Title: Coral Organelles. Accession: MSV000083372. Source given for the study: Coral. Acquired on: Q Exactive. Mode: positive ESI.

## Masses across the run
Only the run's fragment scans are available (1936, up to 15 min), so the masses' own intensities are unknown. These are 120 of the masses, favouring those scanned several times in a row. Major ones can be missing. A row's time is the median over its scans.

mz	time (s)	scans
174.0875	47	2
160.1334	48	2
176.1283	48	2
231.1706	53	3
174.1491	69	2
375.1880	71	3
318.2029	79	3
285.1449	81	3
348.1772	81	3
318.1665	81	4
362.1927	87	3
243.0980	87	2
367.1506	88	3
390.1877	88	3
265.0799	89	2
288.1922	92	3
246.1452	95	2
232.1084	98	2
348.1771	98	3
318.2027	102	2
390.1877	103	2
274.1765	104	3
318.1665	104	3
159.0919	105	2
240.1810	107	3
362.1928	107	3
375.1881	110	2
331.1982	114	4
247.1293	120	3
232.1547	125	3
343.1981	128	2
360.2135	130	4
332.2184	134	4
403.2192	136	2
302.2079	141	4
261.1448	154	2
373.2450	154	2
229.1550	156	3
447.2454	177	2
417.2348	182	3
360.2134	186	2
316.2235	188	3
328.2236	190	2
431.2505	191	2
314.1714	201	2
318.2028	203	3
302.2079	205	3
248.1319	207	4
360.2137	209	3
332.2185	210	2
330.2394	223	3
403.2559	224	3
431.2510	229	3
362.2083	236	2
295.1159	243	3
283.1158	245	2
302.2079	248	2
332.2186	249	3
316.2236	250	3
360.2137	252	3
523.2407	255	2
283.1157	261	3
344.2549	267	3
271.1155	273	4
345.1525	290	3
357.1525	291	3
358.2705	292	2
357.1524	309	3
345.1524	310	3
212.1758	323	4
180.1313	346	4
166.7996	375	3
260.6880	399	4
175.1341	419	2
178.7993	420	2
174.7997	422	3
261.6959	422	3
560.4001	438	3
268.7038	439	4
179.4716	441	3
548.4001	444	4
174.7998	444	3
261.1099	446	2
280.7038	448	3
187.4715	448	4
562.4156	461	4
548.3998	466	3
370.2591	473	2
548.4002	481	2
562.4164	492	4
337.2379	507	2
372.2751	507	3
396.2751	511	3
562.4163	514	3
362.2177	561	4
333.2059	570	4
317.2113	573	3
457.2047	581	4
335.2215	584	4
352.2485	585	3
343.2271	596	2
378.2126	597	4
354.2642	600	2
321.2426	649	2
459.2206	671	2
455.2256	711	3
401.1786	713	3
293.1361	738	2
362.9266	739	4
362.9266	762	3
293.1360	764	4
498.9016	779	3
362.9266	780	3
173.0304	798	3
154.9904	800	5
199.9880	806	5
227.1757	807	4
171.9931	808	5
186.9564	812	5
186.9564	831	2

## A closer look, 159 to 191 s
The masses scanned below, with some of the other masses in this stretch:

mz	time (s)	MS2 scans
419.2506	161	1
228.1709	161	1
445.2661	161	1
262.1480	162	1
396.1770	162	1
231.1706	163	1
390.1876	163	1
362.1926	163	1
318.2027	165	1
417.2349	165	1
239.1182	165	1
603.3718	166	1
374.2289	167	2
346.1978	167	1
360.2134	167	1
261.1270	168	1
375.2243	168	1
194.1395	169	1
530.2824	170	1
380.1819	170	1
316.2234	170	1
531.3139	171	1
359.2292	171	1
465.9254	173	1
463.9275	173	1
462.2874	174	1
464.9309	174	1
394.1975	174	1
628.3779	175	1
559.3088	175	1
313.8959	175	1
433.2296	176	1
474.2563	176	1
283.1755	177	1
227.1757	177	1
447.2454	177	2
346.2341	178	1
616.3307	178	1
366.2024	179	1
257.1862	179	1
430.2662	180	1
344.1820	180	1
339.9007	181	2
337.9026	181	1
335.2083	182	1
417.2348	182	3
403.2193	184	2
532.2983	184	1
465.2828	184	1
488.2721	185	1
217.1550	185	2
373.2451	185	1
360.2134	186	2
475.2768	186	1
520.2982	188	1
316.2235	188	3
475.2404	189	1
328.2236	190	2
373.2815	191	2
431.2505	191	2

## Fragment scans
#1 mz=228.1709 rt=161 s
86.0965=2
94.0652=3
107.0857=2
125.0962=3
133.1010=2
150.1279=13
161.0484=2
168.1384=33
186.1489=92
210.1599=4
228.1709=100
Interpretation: Best ion formula, uncertain: C11H22N3O2+. Estimated probability 0.80.
Peak assignments:
150.1279 = C10H16N+ (CH6N2O2 lost)
168.1384 = C10H18NO+ (CH4N2O lost)
186.1489 = C10H20NO2+ (CH2N2 lost)
210.1599 = C11H20N3O+ (H2O lost)
228.1709 = precursor

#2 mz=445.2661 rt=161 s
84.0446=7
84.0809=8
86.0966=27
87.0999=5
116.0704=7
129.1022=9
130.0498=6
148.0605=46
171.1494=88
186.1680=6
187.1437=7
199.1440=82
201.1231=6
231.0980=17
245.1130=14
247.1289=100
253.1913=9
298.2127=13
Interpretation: C20H37N4O7+; most likely C20H36N4O7 as [M+H]+. No structure assigned. Estimated probability 0.99. Likely class: Polypeptides.
Peak assignments:
84.0446 = C4H6NO+
84.0809 = C5H10N+
86.0966 = C5H12N+
116.0704 = C5H10NO2+
129.1022 = C6H13N2O+
130.0498 = C5H8NO3+
148.0605 = C5H10NO4+
171.1494 = C9H19N2O+
187.1437 = C9H19N2O2+
199.1440 = C10H19N2O2+
201.1231 = C9H17N2O3+
231.0980 = C9H15N2O5+
245.1130 = C10H17N2O5+
247.1289 = C10H19N2O5+
253.1913 = C14H25N2O2+
298.2127 = C15H28N3O3+
Ranked candidates for C20H36N4O7 [M+H]+:
CC(C)C(N)C(=O)NC(C(=O)NC(C(=O)NC(CCC(=O)O)C(=O)O)C(C)C)C(C)C (in silico) (0.09)
CCC(C)C(NC(=O)C(NC(=O)C(N)C(C)C)C(C)C)C(=O)NC(CC(=O)O)C(=O)O (0.03)
something else (0.88)

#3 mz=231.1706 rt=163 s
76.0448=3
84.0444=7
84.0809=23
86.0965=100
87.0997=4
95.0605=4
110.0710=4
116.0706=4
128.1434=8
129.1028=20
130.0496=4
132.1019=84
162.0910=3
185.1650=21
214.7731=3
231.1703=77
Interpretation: C11H23N2O3+; most likely C11H22N2O3 as [M+H]+. No structure assigned. Estimated probability 0.97. Likely class: Carboxylic acids and derivatives.
Peak assignments:
84.0444 = C4H6NO+
84.0809 = C5H10N+
86.0965 = C5H12N+
128.1434 = C8H18N+
129.1028 = C6H13N2O+
130.0496 = C5H8NO3+
132.1019 = C6H14NO2+ (C5H9NO lost)
185.1650 = C10H21N2O+ (CH2O2 lost)
231.1703 = precursor
Ranked candidates for C11H22N2O3 [M+H]+:
Valylleucine, CC(C)CC(NC(=O)C(N)C(C)C)C(=O)O (0.25)
ValylIsoleucine, CCC(C)C(NC(=O)C(N)C(C)C)C(=O)O (0.11)
Leucylvaline, CC(C)CC(N)C(=O)NC(C(=O)O)C(C)C (0.04)
something else (0.60)

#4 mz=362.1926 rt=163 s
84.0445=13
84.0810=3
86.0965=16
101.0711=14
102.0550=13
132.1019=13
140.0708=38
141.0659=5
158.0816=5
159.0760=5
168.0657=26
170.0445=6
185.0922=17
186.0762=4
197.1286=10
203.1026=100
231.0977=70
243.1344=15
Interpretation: C15H28N3O7+; most likely C15H27N3O7 as [M+H]+. No structure assigned. Estimated probability 0.98.
Peak assignments:
84.0445 = C4H6NO+
86.0965 = C5H12N+
101.0711 = C4H9N2O+
102.0550 = C4H8NO2+
132.1019 = C6H14NO2+
140.0708 = C7H10NO2+
141.0659 = C6H9N2O2+
158.0816 = C7H12NO3+
159.0760 = C6H11N2O3+
168.0657 = C8H10NO3+
170.0445 = C7H8NO4+
185.0922 = C8H13N2O3+
197.1286 = C10H17N2O2+
203.1026 = C8H15N2O4+
231.0977 = C9H15N2O5+
243.1344 = C11H19N2O4+

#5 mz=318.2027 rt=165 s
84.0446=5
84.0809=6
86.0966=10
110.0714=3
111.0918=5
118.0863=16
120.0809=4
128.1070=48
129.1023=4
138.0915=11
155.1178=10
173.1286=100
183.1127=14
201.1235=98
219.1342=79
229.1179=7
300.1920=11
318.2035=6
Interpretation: C14H28N3O5+; most likely C14H27N3O5 as [M+H]+. No structure assigned. Estimated probability 1.00.
Peak assignments:
84.0446 = C4H6NO+
84.0809 = C5H10N+
86.0966 = C5H12N+
111.0918 = C6H11N2+
118.0863 = C5H12NO2+
120.0809 = C8H10N+
128.1070 = C7H14NO+
129.1023 = C6H13N2O+
138.0915 = C8H12NO+
155.1178 = C8H15N2O+
173.1286 = C8H17N2O2+
183.1127 = C9H15N2O2+
201.1235 = C9H17N2O3+
219.1342 = C9H19N2O4+ (C5H9NO lost)
229.1179 = C10H17N2O4+ (C4H11NO lost)
300.1920 = C14H26N3O4+ (H2O lost)
318.2035 = precursor
Ranked candidates for C14H27N3O5 [M+H]+:
Val-Thr-Val, CC(C)C(N)C(=O)NC(C(=O)NC(C(=O)O)C(C)C)C(C)O (0.24)
something else (0.76)

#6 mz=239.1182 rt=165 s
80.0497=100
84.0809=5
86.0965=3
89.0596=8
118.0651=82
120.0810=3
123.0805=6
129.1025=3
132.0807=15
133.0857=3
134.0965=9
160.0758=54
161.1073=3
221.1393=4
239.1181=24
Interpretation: The ion is C15H15N2O+. Estimated probability 0.95.
Peak assignments:
80.0497 = C5H6N+
84.0809 = C5H10N+
118.0651 = C8H8N+
123.0805 = C8H11O+
132.0807 = C9H10N+
134.0965 = C9H12N+
160.0758 = C10H10NO+ (C5H5N lost)
239.1181 = precursor
Ranked candidates for C15H15N2O [M]+:
O=C(C[n+]1ccccc1)N1CCc2ccccc21 (in silico) (0.07)
O=C(C=Cc1ccccc1)NC[n+]1ccccc1 (in silico) (0.05)
something else (0.88)

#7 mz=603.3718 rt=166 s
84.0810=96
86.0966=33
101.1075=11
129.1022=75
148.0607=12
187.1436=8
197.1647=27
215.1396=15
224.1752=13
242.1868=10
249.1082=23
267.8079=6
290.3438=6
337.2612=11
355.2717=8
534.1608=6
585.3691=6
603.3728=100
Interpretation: C27H51N6O9+; most likely C27H50N6O9 as [M+H]+. No structure assigned. Estimated probability 0.97.
Peak assignments:
84.0810 = C5H10N+
86.0966 = C5H12N+
101.1075 = C5H13N2+
129.1022 = C6H13N2O+
148.0607 = C5H10NO4+
187.1436 = C9H19N2O2+
197.1647 = C11H21N2O+
215.1396 = C10H19N2O3+
224.1752 = C12H22N3O+
242.1868 = C12H24N3O2+
249.1082 = C9H17N2O6+
355.2717 = C18H35N4O3+
603.3728 = precursor

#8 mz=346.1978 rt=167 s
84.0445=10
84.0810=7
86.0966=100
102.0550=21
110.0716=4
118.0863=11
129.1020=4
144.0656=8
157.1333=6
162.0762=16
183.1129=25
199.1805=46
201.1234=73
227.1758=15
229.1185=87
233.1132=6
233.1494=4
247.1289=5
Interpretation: C15H28N3O6+; most likely C15H27N3O6 as [M+H]+. No structure assigned. Estimated probability 0.98.
Peak assignments:
84.0445 = C4H6NO+
84.0810 = C5H10N+
86.0966 = C5H12N+
102.0550 = C4H8NO2+
110.0716 = C5H8N3+
118.0863 = C5H12NO2+
144.0656 = C6H10NO3+
157.1333 = C8H17N2O+
162.0762 = C6H12NO4+
183.1129 = C9H15N2O2+
199.1805 = C11H23N2O+
201.1234 = C9H17N2O3+
227.1758 = C12H23N2O2+
229.1185 = C10H17N2O4+
233.1132 = C9H17N2O5+
247.1289 = C10H19N2O5+ (C5H9NO lost)
Ranked candidates for C15H27N3O6 [M+H]+:
Leu-Asp-Val, CC(C)CC(N)C(=O)NC(CC(=O)O)C(=O)NC(C(=O)O)C(C)C (0.16)
Ile-Asp-Val, CCC(C)C(N)C(=O)NC(CC(=O)O)C(=O)NC(C(=O)O)C(C)C (0.06)
Glu-Val-Val, CC(C)C(NC(=O)C(NC(=O)C(N)CCC(=O)O)C(C)C)C(=O)O (0.05)
Asp-Leu-Val, CC(C)CC(NC(=O)C(N)CC(=O)O)C(=O)NC(C(=O)O)C(C)C (0.04)
something else (0.69)

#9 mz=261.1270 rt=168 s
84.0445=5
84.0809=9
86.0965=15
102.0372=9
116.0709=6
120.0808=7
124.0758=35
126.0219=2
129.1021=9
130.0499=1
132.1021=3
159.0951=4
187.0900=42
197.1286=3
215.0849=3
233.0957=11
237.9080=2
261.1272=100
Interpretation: Best ion formula, uncertain: C11H21N2O3S+. Estimated probability 0.89. Likely class: Carboxylic acids and derivatives.
Peak assignments:
84.0445 = C4H6NO+
84.0809 = C5H10N+
86.0965 = C5H12N+
102.0372 = C4H8NS+
116.0709 = C5H10NO2+
120.0808 = C8H10N+
124.0758 = C7H10NO+
126.0219 = C2H8NO3S+
129.1021 = C6H13N2O+
132.1021 = C6H14NO2+
159.0951 = C7H15N2S+
187.0900 = C8H15N2OS+ (C3H6O2 lost)
197.1286 = C10H17N2O2+ (CH4OS lost)
215.0849 = C9H15N2O2S+ (C2H6O lost)
233.0957 = C9H17N2O3S+ (C2H4 lost)
261.1272 = precursor

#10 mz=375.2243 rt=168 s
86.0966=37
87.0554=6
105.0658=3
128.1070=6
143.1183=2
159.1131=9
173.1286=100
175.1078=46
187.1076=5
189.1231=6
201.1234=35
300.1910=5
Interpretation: C16H31N4O6+; most likely C16H30N4O6 as [M+H]+. No structure assigned. Estimated probability 0.95.
Peak assignments:
86.0966 = C5H12N+
87.0554 = C3H7N2O+
128.1070 = C7H14NO+
159.1131 = C7H15N2O2+
173.1286 = C8H17N2O2+
175.1078 = C7H15N2O3+
187.1076 = C8H15N2O3+
189.1231 = C8H17N2O3+
201.1234 = C9H17N2O3+
300.1910 = C14H26N3O4+ (C2H5NO2 lost)
Ranked candidates for C16H30N4O6 [M+H]+:
CCC(C)C(NC(=O)C(N)CO)C(=O)NC(C(=O)NCC(=O)O)C(C)C (in silico) (0.07)
CC(C)CC(NC(=O)C(N)CO)C(=O)NC(C(=O)NCC(=O)O)C(C)C (in silico) (0.05)
something else (0.88)

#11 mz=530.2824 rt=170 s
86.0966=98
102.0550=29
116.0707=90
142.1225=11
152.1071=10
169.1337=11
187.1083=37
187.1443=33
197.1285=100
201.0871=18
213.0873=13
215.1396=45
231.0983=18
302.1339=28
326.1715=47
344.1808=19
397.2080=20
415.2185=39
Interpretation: C23H40N5O9+; most likely C23H39N5O9 as [M+H]+. No structure assigned. Estimated probability 0.99. Likely class: Polypeptides.
Peak assignments:
86.0966 = C5H12N+
102.0550 = C4H8NO2+
116.0707 = C5H10NO2+
142.1225 = C8H16NO+
152.1071 = C9H14NO+
169.1337 = C9H17N2O+
187.1083 = C8H15N2O3+
187.1443 = C9H19N2O2+
197.1285 = C10H17N2O2+
201.0871 = C8H13N2O4+
213.0873 = C9H13N2O4+
215.1396 = C10H19N2O3+
231.0983 = C9H15N2O5+
302.1339 = C12H20N3O6+
326.1715 = C15H24N3O5+
344.1808 = C15H26N3O6+
397.2080 = C18H29N4O6+
415.2185 = C18H31N4O7+

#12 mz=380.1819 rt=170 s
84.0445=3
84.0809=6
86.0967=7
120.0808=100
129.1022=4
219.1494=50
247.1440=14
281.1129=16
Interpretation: C18H26N3O6+; most likely C18H25N3O6 as [M+H]+. No structure assigned. Estimated probability 1.00. Likely class: Polypeptides.
Peak assignments:
84.0809 = C5H10N+
86.0967 = C5H12N+
120.0808 = C8H10N+
129.1022 = C6H13N2O+
219.1494 = C13H19N2O+
247.1440 = C14H19N2O2+
281.1129 = C13H17N2O5+ (C5H9NO lost)
Ranked candidates for C18H25N3O6 [M+H]+:
Phe-Val-Asp, CC(C)C(NC(=O)C(N)Cc1ccccc1)C(=O)NC(CC(=O)O)C(=O)O (0.19)
Val-Phe-Asp, CC(C)C(N)C(=O)NC(Cc1ccccc1)C(=O)NC(CC(=O)O)C(=O)O (0.03)
something else (0.78)

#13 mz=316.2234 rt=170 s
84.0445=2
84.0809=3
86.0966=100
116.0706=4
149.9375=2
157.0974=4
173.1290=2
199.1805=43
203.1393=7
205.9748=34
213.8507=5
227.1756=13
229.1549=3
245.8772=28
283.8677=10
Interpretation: C15H30N3O4+; most likely C15H29N3O4 as [M+H]+. No structure assigned. Estimated probability 0.95. Likely class: Polypeptides.
Peak assignments:
86.0966 = C5H12N+
199.1805 = C11H23N2O+
203.1393 = C9H19N2O3+
227.1756 = C12H23N2O2+ (C3H7NO2 lost)
Ranked candidates for C15H29N3O4 [M+H]+:
Ile-Ile-Ala, CCC(C)C(N)C(=O)NC(C(=O)NC(C)C(=O)O)C(C)CC (0.08)
Leu-Leu-Ala, CC(C)CC(N)C(=O)NC(CC(C)C)C(=O)NC(C)C(=O)O (0.06)
Ile-Leu-Ala, CCC(C)C(N)C(=O)NC(CC(C)C)C(=O)NC(C)C(=O)O (0.06)
Leu-Ile-Ala, CCC(C)C(NC(=O)C(N)CC(C)C)C(=O)NC(C)C(=O)O (0.05)
something else (0.75)

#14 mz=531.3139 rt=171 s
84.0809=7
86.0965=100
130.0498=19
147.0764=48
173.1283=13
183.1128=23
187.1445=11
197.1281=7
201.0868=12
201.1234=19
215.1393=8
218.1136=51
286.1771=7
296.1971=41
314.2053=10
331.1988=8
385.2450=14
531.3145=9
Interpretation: C23H43N6O8+; most likely C23H42N6O8 as [M+H]+. No structure assigned. Estimated probability 0.91. Likely class: Carboxylic acids and derivatives.
Peak assignments:
84.0809 = C5H10N+
86.0965 = C5H12N+
130.0498 = C5H8NO3+
147.0764 = C5H11N2O3+
173.1283 = C8H17N2O2+
183.1128 = C9H15N2O2+
187.1445 = C9H19N2O2+
197.1281 = C10H17N2O2+
201.0868 = C8H13N2O4+
201.1234 = C9H17N2O3+
215.1393 = C10H19N2O3+
218.1136 = C8H16N3O4+
286.1771 = C13H24N3O4+
296.1971 = C15H26N3O3+
331.1988 = C14H27N4O5+
385.2450 = C18H33N4O5+
531.3145 = precursor

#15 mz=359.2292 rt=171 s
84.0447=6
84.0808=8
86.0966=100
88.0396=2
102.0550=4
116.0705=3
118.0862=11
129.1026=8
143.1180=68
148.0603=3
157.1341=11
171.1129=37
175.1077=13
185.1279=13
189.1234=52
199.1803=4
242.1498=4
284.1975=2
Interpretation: C16H31N4O5+; most likely C16H30N4O5 as [M+H]+. No structure assigned. Estimated probability 0.94. Likely class: Polypeptides.
Peak assignments:
84.0447 = C4H6NO+
84.0808 = C5H10N+
86.0966 = C5H12N+
118.0862 = C5H12NO2+
129.1026 = C6H13N2O+
143.1180 = C7H15N2O+
157.1341 = C8H17N2O+
171.1129 = C8H15N2O2+
175.1077 = C7H15N2O3+
185.1279 = C9H17N2O2+
189.1234 = C8H17N2O3+
199.1803 = C11H23N2O+

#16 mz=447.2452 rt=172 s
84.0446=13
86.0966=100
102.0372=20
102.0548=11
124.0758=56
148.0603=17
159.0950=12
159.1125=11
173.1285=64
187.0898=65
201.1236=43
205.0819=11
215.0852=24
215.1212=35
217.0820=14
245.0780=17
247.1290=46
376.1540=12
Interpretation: C19H35N4O8+; most likely C19H34N4O8 as [M+H]+. No structure assigned. A better scan would help confirm this. Estimated probability 0.91.
Peak assignments:
84.0446 = C4H6NO+
86.0966 = C5H12N+
102.0548 = C4H8NO2+
124.0758 = C7H10NO+
148.0603 = C5H10NO4+
159.1125 = C7H15N2O2+
173.1285 = C8H17N2O2+
201.1236 = C9H17N2O3+
205.0819 = C7H13N2O5+
215.0852 = C17H11+
217.0820 = C8H13N2O5+
245.0780 = C9H13N2O6+
247.1290 = C10H19N2O5+

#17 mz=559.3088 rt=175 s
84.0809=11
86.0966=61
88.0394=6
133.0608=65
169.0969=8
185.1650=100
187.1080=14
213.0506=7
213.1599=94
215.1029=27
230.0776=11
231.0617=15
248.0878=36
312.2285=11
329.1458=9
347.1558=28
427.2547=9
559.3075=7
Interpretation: C24H43N6O9+; most likely C24H42N6O9 as [M+H]+. No structure assigned. Estimated probability 1.00. Likely class: Polypeptides.
Peak assignments:
84.0809 = C5H10N+
86.0966 = C5H12N+
88.0394 = C3H6NO2+
133.0608 = C4H9N2O3+
169.0969 = C8H13N2O2+
185.1650 = C10H21N2O+
187.1080 = C8H15N2O3+
213.0506 = C8H9N2O5+
213.1599 = C11H21N2O2+
215.1029 = C9H15N2O4+
230.0776 = C8H12N3O5+
248.0878 = C8H14N3O6+
312.2285 = C16H30N3O3+
329.1458 = C13H21N4O6+
347.1558 = C13H23N4O7+
427.2547 = C20H35N4O6+
559.3075 = precursor

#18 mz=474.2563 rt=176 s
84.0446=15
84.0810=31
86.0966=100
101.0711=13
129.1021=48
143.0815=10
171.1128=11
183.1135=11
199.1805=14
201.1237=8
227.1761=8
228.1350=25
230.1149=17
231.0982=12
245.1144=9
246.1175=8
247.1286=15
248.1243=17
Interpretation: C20H36N5O8+; most likely C20H35N5O8 as [M+H]+. No structure assigned. Estimated probability 0.98.
Peak assignments:
84.0446 = C4H6NO+
84.0810 = C5H10N+
86.0966 = C5H12N+
101.0711 = C4H9N2O+
129.1021 = C6H13N2O+
143.0815 = C6H11N2O2+
171.1128 = C8H15N2O2+
183.1135 = C9H15N2O2+
199.1805 = C11H23N2O+
201.1237 = C9H17N2O3+
227.1761 = C12H23N2O2+
228.1350 = C10H18N3O3+
231.0982 = C9H15N2O5+
245.1144 = C10H17N2O5+
247.1286 = C10H19N2O5+
248.1243 = C9H18N3O5+

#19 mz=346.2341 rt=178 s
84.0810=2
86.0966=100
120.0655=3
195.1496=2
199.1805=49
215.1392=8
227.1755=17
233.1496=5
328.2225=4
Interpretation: C16H32N3O5+; most likely C16H31N3O5 as [M+H]+. No structure assigned. Estimated probability 1.00. Likely class: Polypeptides.
Peak assignments:
86.0966 = C5H12N+
199.1805 = C11H23N2O+
215.1392 = C10H19N2O3+
227.1755 = C12H23N2O2+
233.1496 = C10H21N2O4+

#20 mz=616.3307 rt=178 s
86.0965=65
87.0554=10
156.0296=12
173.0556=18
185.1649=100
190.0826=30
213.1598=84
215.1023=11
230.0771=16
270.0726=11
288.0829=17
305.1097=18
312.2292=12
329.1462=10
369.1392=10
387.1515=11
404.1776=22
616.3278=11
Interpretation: C26H46N7O10+; most likely C26H45N7O10 as [M+H]+. No structure assigned. Estimated probability 1.00.
Peak assignments:
86.0965 = C5H12N+
87.0554 = C3H7N2O+
173.0556 = C6H9N2O4+
185.1649 = C10H21N2O+
190.0826 = C6H12N3O4+
213.1598 = C11H21N2O2+
215.1023 = C9H15N2O4+
230.0771 = C8H12N3O5+
288.0829 = C10H14N3O7+
305.1097 = C10H17N4O7+
312.2292 = C16H30N3O3+
329.1462 = C13H21N4O6+
387.1515 = C15H23N4O8+
404.1776 = C15H26N5O8+
616.3278 = precursor

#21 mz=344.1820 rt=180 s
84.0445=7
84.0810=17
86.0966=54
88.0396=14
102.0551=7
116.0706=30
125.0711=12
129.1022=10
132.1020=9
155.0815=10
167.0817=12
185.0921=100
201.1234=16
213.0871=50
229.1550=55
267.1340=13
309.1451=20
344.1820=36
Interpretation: [M+H]+ of C15H25N3O6; a weak lead is Asp-Pro-Ile, CCC(C)C(NC(=O)C1CCCN1C(=O)C(N)CC(=O)O)C(=O)O or something close to it. Estimated probability 0.52.
Peak assignments:
84.0445 = C4H6NO+
84.0810 = C5H10N+
86.0966 = C5H12N+
88.0396 = C3H6NO2+
102.0551 = C4H8NO2+
116.0706 = C5H10NO2+
125.0711 = C6H9N2O+
129.1022 = C6H13N2O+
132.1020 = C6H14NO2+
155.0815 = C7H11N2O2+
167.0817 = C8H11N2O2+
185.0921 = C8H13N2O3+
201.1234 = C9H17N2O3+
213.0871 = C9H13N2O4+
229.1550 = C11H21N2O3+
267.1340 = C13H19N2O4+ (C2H7NO2 lost)
309.1451 = C15H21N2O5+ (H2O + NH3 lost)
344.1820 = precursor
Ranked candidates for C15H25N3O6 [M+H]+:
Asp-Pro-Ile, CCC(C)C(NC(=O)C1CCCN1C(=O)C(N)CC(=O)O)C(=O)O (0.34)
Asp-Pro-Leu, CC(C)CC(NC(=O)C1CCCN1C(=O)C(N)CC(=O)O)C(=O)O (0.16)
something else (0.50)

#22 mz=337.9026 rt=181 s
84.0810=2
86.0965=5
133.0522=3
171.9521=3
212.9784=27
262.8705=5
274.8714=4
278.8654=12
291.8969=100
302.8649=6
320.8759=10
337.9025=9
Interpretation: [M+H]+ of C9H9Br2NO3. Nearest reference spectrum 3,5-Dibromo-L-tyrosine, NC(Cc1cc(Br)c(O)c(Br)c1)C(=O)O; the fit is partial, so an isomer is as likely. (Carboxylic acids and derivatives).
Peak assignments:
212.9784 = C8H8BrNO+•
278.8654 = C7H5Br2O2+ (C2H5NO lost)
291.8969 = C8H8Br2NO+ (CH2O2 lost)
337.9025 = precursor

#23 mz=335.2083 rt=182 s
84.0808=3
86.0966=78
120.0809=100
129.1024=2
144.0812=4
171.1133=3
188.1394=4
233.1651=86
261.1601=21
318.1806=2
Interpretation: C17H27N4O3+; most likely C17H26N4O3 as [M+H]+. No structure assigned. Estimated probability 1.00. Likely class: Polypeptides.
Peak assignments:
86.0966 = C5H12N+
120.0809 = C8H10N+
233.1651 = C14H21N2O+
261.1601 = C15H21N2O2+ (C2H6N2O lost)

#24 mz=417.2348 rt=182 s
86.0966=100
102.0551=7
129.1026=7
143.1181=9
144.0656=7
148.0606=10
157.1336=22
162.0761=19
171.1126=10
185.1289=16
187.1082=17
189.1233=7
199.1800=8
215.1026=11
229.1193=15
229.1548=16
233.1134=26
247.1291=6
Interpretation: C18H33N4O7+; most likely C18H32N4O7 as [M+H]+. No structure assigned. Estimated probability 0.91.
Peak assignments:
86.0966 = C5H12N+
102.0551 = C4H8NO2+
129.1026 = C6H13N2O+
143.1181 = C7H15N2O+
144.0656 = C6H10NO3+
148.0606 = C5H10NO4+
157.1336 = C8H17N2O+
162.0761 = C6H12NO4+
171.1126 = C8H15N2O2+
185.1289 = C9H17N2O2+
187.1082 = C8H15N2O3+
189.1233 = C8H17N2O3+
199.1800 = C11H23N2O+
215.1026 = C9H15N2O4+
229.1193 = C10H17N2O4+
229.1548 = C11H21N2O3+
233.1134 = C9H17N2O5+
247.1291 = C10H19N2O5+

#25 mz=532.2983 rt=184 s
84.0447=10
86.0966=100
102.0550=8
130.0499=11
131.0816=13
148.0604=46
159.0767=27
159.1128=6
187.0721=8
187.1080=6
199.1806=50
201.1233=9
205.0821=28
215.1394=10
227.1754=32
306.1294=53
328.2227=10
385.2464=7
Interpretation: C23H42N5O9+; most likely C23H41N5O9 as [M+H]+. No structure assigned. Estimated probability 0.99. Likely class: Polypeptides.
Peak assignments:
84.0447 = C4H6NO+
86.0966 = C5H12N+
102.0550 = C4H8NO2+
130.0499 = C5H8NO3+
131.0816 = C5H11N2O2+
148.0604 = C5H10NO4+
159.0767 = C6H11N2O3+
159.1128 = C7H15N2O2+
187.0721 = C7H11N2O4+
187.1080 = C8H15N2O3+
199.1806 = C11H23N2O+
201.1233 = C9H17N2O3+
205.0821 = C7H13N2O5+
215.1394 = C10H19N2O3+
227.1754 = C12H23N2O2+
306.1294 = C11H20N3O7+
328.2227 = C16H30N3O4+

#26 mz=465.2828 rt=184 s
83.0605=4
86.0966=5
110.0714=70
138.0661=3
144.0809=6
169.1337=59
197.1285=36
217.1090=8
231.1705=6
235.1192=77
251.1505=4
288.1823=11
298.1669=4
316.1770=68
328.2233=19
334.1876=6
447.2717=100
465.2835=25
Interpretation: C22H37N6O5+; most likely C22H36N6O5 as [M+H]+. No structure assigned. Estimated probability 0.96. Likely class: Polypeptides.
Peak assignments:
83.0605 = C4H7N2+
86.0966 = C5H12N+
110.0714 = C5H8N3+
144.0809 = C10H10N+
169.1337 = C9H17N2O+
197.1285 = C10H17N2O2+
217.1090 = C11H13N4O+
231.1705 = C11H23N2O3+
235.1192 = C11H15N4O2+
288.1823 = C15H22N5O+
316.1770 = C16H22N5O2+
328.2233 = C16H30N3O4+
334.1876 = C16H24N5O3+
447.2717 = C22H35N6O4+ (H2O lost)
465.2835 = precursor

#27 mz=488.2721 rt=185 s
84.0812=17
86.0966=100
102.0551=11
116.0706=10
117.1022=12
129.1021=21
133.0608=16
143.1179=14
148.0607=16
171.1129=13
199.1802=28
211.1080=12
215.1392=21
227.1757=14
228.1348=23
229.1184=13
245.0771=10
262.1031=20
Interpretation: C21H38N5O8+; most likely C21H37N5O8 as [M+H]+. No structure assigned. Estimated probability 0.98.
Peak assignments:
84.0812 = C5H10N+
86.0966 = C5H12N+
102.0551 = C4H8NO2+
116.0706 = C5H10NO2+
117.1022 = C5H13N2O+
129.1021 = C6H13N2O+
133.0608 = C4H9N2O3+
143.1179 = C7H15N2O+
148.0607 = C5H10NO4+
171.1129 = C8H15N2O2+
199.1802 = C11H23N2O+
211.1080 = C10H15N2O3+
215.1392 = C10H19N2O3+
227.1757 = C12H23N2O2+
228.1348 = C10H18N3O3+
229.1184 = C10H17N2O4+
245.0771 = C9H13N2O6+
262.1031 = C9H16N3O6+

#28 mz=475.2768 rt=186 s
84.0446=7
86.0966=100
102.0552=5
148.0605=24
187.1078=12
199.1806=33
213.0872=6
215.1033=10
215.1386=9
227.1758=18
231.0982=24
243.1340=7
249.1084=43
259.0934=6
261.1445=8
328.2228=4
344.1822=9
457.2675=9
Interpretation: C21H39N4O8+; most likely C21H38N4O8 as [M+H]+. No structure assigned. Estimated probability 0.96.
Peak assignments:
84.0446 = C4H6NO+
86.0966 = C5H12N+
102.0552 = C4H8NO2+
148.0605 = C5H10NO4+
187.1078 = C8H15N2O3+
199.1806 = C11H23N2O+
213.0872 = C9H13N2O4+
215.1033 = C9H15N2O4+
215.1386 = C10H19N2O3+
227.1758 = C12H23N2O2+
231.0982 = C9H15N2O5+
243.1340 = C11H19N2O4+
249.1084 = C9H17N2O6+
259.0934 = C10H15N2O6+
261.1445 = C11H21N2O5+
328.2228 = C16H30N3O4+
344.1822 = C15H26N3O6+
457.2675 = C21H37N4O7+ (H2O lost)
Ranked candidates for C21H38N4O8 [M+H]+:
CCC(C)C(N)C(=O)NC(CC(C)C)C(=O)NC(C(=O)NC(CCC(=O)O)C(=O)O)C(C)O (0.14)
CCC(C)C(N)C(=O)NC(C(=O)NC(C(=O)NC(CCC(=O)O)C(=O)O)C(C)O)C(C)CC (in silico) (0.08)
CCC(C)C(NC(=O)C(N)CC(C)C)C(=O)NC(C(=O)NC(CCC(=O)O)C(=O)O)C(C)O (in silico) (0.03)
something else (0.75)

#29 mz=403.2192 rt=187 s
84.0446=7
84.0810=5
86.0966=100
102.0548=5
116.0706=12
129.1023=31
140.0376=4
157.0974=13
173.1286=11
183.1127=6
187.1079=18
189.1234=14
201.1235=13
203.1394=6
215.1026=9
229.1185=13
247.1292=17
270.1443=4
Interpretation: C17H31N4O7+; most likely C17H30N4O7 as [M+H]+. No structure assigned. Estimated probability 0.99.
Peak assignments:
84.0446 = C4H6NO+
84.0810 = C5H10N+
86.0966 = C5H12N+
102.0548 = C4H8NO2+
116.0706 = C5H10NO2+
129.1023 = C6H13N2O+
157.0974 = C7H13N2O2+
173.1286 = C8H17N2O2+
183.1127 = C9H15N2O2+
187.1079 = C8H15N2O3+
189.1234 = C8H17N2O3+
201.1235 = C9H17N2O3+
203.1394 = C9H19N2O3+
215.1026 = C9H15N2O4+
229.1185 = C10H17N2O4+
247.1292 = C10H19N2O5+
270.1443 = C12H20N3O4+

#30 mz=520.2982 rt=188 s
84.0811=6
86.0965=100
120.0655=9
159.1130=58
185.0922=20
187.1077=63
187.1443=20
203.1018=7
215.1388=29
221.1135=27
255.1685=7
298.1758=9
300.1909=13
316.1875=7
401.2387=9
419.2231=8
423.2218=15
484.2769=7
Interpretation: Low-mass fragments fit 159.1130 C7H15N2O2+, 120.0655 C4H10NO3+, 86.0965 C5H12N+, 84.0811 C5H10N+. Tentative formulas, best first: C22H42N5O9+ 0.14.

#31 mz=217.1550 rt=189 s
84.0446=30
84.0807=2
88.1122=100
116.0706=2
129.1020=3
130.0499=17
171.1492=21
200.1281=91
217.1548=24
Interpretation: Level 3: related to the [M+H]+ ion of Theanine, CCNC(=O)CCC(N)C(=O)O, with +C3H6 (+42.0470 Da). (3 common, 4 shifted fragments) Formula C10H20N2O3, [M+H]+. Treat the relationship as a lead only.
Peak assignments:
84.0446 = C4H6NO+
84.0807 = C5H10N+
88.1122 = C5H14N+
129.1020 = C6H13N2O+ (C4H8O2 lost)
130.0499 = C5H8NO3+ (C5H13N lost)
171.1492 = C9H19N2O+ (CH2O2 lost)
200.1281 = C10H18NO3+ (NH3 lost)
217.1548 = precursor

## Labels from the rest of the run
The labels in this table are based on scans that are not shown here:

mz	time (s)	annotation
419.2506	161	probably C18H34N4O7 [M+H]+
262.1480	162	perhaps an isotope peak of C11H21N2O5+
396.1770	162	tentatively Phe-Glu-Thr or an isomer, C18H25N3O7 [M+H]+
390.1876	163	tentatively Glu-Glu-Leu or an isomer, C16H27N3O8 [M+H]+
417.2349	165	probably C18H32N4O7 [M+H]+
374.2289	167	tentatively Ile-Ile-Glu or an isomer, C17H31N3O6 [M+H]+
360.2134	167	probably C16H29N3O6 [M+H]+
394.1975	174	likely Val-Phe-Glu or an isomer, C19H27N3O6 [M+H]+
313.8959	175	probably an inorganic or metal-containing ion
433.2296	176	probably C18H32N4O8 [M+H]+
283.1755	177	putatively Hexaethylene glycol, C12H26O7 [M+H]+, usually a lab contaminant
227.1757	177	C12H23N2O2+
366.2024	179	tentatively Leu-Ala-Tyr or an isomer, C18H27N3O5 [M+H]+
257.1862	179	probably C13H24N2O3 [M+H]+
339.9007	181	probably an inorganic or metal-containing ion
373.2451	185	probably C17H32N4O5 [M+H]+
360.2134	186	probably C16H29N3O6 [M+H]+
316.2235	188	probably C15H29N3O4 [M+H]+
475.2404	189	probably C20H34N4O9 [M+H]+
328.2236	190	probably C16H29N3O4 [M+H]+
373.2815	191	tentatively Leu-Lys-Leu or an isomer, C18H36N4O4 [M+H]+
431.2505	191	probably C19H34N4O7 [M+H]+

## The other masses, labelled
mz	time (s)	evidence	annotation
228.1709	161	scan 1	tentatively C11H22N3O2+
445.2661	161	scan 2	probably C20H36N4O7 [M+H]+
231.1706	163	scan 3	probably C11H22N2O3 [M+H]+
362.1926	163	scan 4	probably C15H27N3O7 [M+H]+
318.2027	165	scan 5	probably C14H27N3O5 [M+H]+
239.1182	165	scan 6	C15H15N2O+
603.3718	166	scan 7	probably C27H50N6O9 [M+H]+
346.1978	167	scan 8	probably C15H27N3O6 [M+H]+
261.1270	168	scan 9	tentatively C11H21N2O3S+
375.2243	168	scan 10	probably C16H30N4O6 [M+H]+
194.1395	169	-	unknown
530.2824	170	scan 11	probably C23H39N5O9 [M+H]+
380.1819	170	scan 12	probably C18H25N3O6 [M+H]+
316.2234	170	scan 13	probably C15H29N3O4 [M+H]+
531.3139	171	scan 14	probably C23H42N6O8 [M+H]+
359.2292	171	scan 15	probably C16H30N4O5 [M+H]+
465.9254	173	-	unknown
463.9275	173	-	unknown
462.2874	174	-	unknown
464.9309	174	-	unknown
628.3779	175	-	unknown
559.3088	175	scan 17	probably C24H42N6O9 [M+H]+
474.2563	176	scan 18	probably C20H35N5O8 [M+H]+
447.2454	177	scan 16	probably C19H34N4O8 [M+H]+
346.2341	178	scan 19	probably C16H31N3O5 [M+H]+
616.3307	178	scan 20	probably C26H45N7O10 [M+H]+
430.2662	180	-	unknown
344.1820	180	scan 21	tentatively Asp-Pro-Ile or an isomer, C15H25N3O6 [M+H]+
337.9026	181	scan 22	tentatively 3,5-Dibromo-L-tyrosine or an isomer, C9H9Br2NO3 [M+H]+
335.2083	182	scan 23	probably C17H26N4O3 [M+H]+
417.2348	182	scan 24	probably C18H32N4O7 [M+H]+
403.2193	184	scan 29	probably C17H30N4O7 [M+H]+
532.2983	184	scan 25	probably C23H41N5O9 [M+H]+
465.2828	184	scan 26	probably C22H36N6O5 [M+H]+
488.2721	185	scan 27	probably C21H37N5O8 [M+H]+
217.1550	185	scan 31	probably C10H20N2O3 [M+H]+
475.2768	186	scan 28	probably C21H38N4O8 [M+H]+
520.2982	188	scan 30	unknown